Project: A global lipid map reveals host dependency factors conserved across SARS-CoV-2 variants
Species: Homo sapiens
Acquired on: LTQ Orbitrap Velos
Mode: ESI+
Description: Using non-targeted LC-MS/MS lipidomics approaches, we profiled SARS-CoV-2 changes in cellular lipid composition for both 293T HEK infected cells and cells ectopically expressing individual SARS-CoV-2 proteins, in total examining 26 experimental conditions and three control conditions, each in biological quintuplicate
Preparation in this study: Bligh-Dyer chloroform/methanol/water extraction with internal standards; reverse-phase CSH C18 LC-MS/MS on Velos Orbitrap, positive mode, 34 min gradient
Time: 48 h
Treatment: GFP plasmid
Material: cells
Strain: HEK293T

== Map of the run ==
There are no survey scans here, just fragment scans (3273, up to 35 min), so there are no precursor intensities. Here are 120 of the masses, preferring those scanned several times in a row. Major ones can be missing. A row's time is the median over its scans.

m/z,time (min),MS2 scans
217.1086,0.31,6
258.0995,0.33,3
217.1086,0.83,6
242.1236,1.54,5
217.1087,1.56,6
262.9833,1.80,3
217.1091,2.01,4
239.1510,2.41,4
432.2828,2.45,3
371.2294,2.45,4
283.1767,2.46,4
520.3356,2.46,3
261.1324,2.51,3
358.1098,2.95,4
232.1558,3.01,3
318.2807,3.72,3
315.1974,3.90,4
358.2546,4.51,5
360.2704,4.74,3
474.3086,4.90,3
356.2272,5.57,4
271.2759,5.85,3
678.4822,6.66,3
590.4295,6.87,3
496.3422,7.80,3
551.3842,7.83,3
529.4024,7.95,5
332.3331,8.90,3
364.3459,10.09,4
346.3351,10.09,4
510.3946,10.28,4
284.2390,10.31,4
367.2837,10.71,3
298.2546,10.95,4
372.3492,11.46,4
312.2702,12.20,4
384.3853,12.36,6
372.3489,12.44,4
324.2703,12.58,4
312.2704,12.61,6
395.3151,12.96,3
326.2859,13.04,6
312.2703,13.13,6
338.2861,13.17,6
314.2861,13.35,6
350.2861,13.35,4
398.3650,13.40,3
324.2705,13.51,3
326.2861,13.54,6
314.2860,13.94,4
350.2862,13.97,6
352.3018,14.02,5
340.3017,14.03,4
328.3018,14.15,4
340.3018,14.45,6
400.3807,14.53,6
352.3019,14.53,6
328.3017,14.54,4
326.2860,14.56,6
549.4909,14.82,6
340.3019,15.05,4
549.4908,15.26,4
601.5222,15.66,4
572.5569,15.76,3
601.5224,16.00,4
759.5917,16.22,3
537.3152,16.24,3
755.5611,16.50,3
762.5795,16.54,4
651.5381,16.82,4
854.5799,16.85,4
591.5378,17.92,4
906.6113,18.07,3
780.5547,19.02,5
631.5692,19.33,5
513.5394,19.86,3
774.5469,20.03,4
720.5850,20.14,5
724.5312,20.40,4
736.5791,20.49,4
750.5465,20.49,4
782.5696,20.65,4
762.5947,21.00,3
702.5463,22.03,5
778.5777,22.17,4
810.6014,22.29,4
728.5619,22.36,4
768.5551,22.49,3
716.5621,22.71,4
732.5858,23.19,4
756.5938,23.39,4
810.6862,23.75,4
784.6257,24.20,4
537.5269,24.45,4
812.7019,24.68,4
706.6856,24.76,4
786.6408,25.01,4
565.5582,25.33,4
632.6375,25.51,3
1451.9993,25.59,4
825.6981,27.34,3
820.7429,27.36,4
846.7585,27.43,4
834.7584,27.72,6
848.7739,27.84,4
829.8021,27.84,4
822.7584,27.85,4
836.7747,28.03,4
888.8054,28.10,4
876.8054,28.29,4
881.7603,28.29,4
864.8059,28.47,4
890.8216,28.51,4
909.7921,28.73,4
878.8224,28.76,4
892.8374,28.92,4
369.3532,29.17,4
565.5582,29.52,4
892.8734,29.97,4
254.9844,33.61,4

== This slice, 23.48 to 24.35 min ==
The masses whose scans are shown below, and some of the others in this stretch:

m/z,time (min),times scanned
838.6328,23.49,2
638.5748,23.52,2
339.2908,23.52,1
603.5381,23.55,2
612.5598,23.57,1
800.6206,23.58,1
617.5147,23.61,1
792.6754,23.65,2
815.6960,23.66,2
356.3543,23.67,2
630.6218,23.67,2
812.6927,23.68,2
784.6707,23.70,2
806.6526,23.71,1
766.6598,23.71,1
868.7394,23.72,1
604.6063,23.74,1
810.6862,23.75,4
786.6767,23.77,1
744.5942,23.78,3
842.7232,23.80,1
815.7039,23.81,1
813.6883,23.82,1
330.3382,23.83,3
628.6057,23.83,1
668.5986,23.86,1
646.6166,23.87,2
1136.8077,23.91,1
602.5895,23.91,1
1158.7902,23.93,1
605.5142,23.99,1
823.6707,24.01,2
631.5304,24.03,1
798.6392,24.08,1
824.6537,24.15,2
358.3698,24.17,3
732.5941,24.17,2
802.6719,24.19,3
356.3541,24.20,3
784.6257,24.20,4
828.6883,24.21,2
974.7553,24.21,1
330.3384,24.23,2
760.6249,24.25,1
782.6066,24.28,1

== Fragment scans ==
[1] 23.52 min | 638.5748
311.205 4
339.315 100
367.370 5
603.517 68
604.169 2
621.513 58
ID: Ion formula probably C39H76NO5+.

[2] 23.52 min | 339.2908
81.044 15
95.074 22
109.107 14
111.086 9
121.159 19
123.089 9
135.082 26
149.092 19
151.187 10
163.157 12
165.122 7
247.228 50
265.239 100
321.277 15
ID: Ion formula probably C21H39O3+. May be an in-source fragment. Some main peaks are unassigned, so the spectrum may be mixed.

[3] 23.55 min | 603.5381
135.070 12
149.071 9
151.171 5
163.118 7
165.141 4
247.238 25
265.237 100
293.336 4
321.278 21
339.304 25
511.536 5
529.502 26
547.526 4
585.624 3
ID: Ion formula probably C39H71O4+. A better scan would help confirm this. Some main peaks are unassigned, so the spectrum may be mixed.

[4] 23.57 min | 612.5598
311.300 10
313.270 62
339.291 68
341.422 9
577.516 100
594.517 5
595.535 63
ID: Composition C37H74NO5+; not identified further. A better scan would help confirm this.

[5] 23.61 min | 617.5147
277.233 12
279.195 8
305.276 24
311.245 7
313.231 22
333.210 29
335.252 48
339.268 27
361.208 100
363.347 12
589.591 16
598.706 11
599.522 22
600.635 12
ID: Ion formula probably C37H70NaO5+.

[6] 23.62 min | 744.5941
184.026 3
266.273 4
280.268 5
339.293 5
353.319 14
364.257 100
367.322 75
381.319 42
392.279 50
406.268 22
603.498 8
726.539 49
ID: Ion formula probably C42H83NO7P+.

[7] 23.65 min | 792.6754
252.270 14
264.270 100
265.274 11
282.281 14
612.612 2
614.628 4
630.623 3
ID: Likely the lipid HexCer 42:2;O2 (C48H91NO8, [M+H-H2O]+).
Peak assignments: m/z 282.281 C18H36NO+ | m/z 264.270 C18H34N+ | m/z 252.270 C17H34N+

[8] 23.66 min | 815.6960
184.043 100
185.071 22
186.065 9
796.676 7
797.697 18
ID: Ion formula probably C47H94N2O6P+. What was isolated is the M+2 isotope of that ion.

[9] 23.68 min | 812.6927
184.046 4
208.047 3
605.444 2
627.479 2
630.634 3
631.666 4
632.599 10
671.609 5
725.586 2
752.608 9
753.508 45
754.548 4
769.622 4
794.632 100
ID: Ion formula probably C48H92NO8+. What was isolated is the M+2 isotope of that ion.

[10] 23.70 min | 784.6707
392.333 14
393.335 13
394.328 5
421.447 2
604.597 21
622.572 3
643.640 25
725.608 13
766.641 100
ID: Ion formula probably C46H90NO8+. A better scan would help confirm this. Some main peaks are unassigned, so the spectrum may be mixed.

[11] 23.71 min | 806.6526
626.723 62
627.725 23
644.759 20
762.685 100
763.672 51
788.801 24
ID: Composition C46H89NNaO8+; not identified further. Another ion of the same compound would help confirm this.

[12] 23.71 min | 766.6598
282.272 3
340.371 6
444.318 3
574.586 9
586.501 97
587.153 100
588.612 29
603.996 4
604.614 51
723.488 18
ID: Ion formula probably C46H88NO7+. A better scan would help confirm this.

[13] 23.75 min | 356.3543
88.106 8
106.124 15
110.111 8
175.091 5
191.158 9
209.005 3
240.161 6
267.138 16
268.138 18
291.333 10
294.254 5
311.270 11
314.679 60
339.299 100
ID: Ion formula probably C22H46NO2+. Some main peaks are unassigned, so the spectrum may be mixed.

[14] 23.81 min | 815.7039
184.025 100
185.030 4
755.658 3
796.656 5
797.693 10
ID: Composition C47H96N2O6P+; not identified further.

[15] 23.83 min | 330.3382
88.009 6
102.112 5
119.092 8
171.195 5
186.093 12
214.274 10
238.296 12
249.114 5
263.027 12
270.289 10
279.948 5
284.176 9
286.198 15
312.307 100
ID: Ion formula probably C20H44NO2+. Some main peaks are unassigned, so the spectrum may be mixed.

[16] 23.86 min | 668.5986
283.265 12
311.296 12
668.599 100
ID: Likely the lipid Cer 42:3;O2 (C42H79NO3, [M+Na]+). Another ion of the same compound would help confirm this.
Peak assignments: m/z 668.599 C42H79NNaO3+ (precursor) | m/z 311.296 C20H39O2+ | m/z 283.265 C18H35O2+

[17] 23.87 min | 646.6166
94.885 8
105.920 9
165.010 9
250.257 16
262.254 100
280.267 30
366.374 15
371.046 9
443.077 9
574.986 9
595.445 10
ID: Elutes with scan 16, and together they fit one molecule, C42H79NO3, as [M+Na]+ there and [M+H]+ here. So this ion is probably C42H80NO3+.
Peak assignments: m/z 262.254 C18H32N+

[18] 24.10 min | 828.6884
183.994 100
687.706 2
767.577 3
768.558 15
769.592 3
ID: Ion formula probably C48H95NO7P+. A better scan would help confirm this.

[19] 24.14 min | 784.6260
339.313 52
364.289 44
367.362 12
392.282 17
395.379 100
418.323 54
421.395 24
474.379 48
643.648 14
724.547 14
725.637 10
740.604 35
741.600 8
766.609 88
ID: Likely the lipid PE 40:1 (C45H88NO8P, [M+H-H2O]+).

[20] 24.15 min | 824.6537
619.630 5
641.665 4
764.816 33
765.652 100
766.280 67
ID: Ion formula probably C46H92NNaO7P+. Another ion of the same compound would help confirm this. Some main peaks are unassigned, so the spectrum may be mixed.

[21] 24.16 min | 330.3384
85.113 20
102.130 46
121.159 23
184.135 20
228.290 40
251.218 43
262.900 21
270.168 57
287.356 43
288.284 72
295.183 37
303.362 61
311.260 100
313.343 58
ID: Ion formula probably C20H44NO2+. Some main peaks are unassigned, so the spectrum may be mixed.

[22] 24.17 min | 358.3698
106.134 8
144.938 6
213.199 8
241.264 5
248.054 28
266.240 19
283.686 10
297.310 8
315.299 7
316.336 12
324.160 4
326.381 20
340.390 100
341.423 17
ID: Composition C22H48NO2+; not identified further.

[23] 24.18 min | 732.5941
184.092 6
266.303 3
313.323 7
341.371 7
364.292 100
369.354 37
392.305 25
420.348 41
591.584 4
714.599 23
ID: Ion formula probably C41H83NO7P+.
Peak assignments: m/z 369.354 C27H45+

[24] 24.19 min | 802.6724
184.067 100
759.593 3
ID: Composition C46H93NO7P+; not identified further. Class: Glycerophospholipids. A better scan would help confirm this.

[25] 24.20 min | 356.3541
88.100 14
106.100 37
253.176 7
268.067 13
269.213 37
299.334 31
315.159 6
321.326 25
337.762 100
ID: Composition C22H46NO2+; not identified further. Some main peaks are unassigned, so the spectrum may be mixed.

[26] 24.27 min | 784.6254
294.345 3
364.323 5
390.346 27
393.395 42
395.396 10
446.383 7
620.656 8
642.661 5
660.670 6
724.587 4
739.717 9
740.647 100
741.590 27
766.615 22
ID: Ion formula probably C45H87NO7P+.

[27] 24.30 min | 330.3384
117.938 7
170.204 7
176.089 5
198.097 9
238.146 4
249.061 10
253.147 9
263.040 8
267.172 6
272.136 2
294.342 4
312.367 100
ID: Ion formula probably C20H44NO2+. Some main peaks are unassigned, so the spectrum may be mixed.

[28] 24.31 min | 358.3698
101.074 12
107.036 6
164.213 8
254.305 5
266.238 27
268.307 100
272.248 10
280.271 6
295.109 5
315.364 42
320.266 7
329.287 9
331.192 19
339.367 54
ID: Ion formula probably C22H48NO2+.

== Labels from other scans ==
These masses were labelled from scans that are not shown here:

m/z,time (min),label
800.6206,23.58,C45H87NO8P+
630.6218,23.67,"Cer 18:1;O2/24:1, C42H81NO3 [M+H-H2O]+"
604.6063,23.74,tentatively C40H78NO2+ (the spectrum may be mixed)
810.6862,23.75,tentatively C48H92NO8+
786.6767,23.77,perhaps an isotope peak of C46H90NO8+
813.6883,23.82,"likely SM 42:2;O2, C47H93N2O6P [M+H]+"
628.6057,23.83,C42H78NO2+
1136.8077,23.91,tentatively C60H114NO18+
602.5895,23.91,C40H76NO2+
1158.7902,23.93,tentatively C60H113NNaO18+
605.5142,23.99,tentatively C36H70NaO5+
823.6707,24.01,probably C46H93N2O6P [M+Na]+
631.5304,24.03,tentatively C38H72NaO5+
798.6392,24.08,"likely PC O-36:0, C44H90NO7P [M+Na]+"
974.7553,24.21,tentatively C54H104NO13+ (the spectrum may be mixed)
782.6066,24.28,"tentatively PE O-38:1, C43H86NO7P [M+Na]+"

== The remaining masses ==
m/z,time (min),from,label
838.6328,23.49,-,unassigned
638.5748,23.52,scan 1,tentatively C39H76NO5+
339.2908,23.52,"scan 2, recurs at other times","tentatively C21H39O3+ (the spectrum may be mixed) (perhaps background, or a peak's tail)"
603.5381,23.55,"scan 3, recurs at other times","tentatively C39H71O4+ (the spectrum may be mixed) (perhaps background, or a peak's tail)"
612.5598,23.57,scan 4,probably C37H74NO5+
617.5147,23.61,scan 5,tentatively C37H70NaO5+
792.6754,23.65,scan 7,"likely HexCer 42:2;O2, C48H91NO8 [M+H-H2O]+"
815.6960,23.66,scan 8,perhaps an isotope peak of C47H94N2O6P+
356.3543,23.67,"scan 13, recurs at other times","tentatively C22H46NO2+ (the spectrum may be mixed) (perhaps background, or a peak's tail)"
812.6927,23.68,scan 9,perhaps an isotope peak of C48H92NO8+
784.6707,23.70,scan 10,tentatively C46H90NO8+ (the spectrum may be mixed)
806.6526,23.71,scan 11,probably C46H89NNaO8+
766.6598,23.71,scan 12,tentatively C46H88NO7+
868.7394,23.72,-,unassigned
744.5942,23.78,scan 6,tentatively C42H83NO7P+
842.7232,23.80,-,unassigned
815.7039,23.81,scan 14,probably C47H96N2O6P+
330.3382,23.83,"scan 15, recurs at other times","tentatively C20H44NO2+ (the spectrum may be mixed) (perhaps background, or a peak's tail)"
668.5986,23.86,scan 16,"likely Cer 42:3;O2, C42H79NO3 [M+Na]+"
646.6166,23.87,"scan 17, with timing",probably [M+H]+ of the molecule that gives 668.5986 (likely Cer 42:3;O2)
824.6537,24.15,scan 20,tentatively C46H92NNaO7P+ (the spectrum may be mixed)
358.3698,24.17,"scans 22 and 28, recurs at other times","probably C22H48NO2+ (perhaps background, or a peak's tail)"
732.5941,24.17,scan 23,tentatively C41H83NO7P+
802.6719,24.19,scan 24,probably C46H93NO7P+
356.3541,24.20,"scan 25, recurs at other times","probably C22H46NO2+ (the spectrum may be mixed) (perhaps background, or a peak's tail)"
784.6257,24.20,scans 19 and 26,"likely PE 40:1, C45H88NO8P [M+H-H2O]+"
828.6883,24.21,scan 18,tentatively C48H95NO7P+
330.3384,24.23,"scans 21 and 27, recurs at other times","tentatively C20H44NO2+ (the spectrum may be mixed) (perhaps background, or a peak's tail)"
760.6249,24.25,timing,probably [M+H]+ of the molecule that gives 782.6066 (tentatively PE O-38:1)

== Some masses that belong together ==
- At 23.86 min, 2 masses probably come from one molecule, likely Cer 42:3;O2 (C42H79NO3): 668.5986 [M+Na]+ and 646.6166 [M+H]+.
- At 24.28 min, 2 masses probably come from one molecule, tentatively PE O-38:1 (C43H86NO7P): 782.6066 [M+Na]+ and 760.6249 [M+H]+.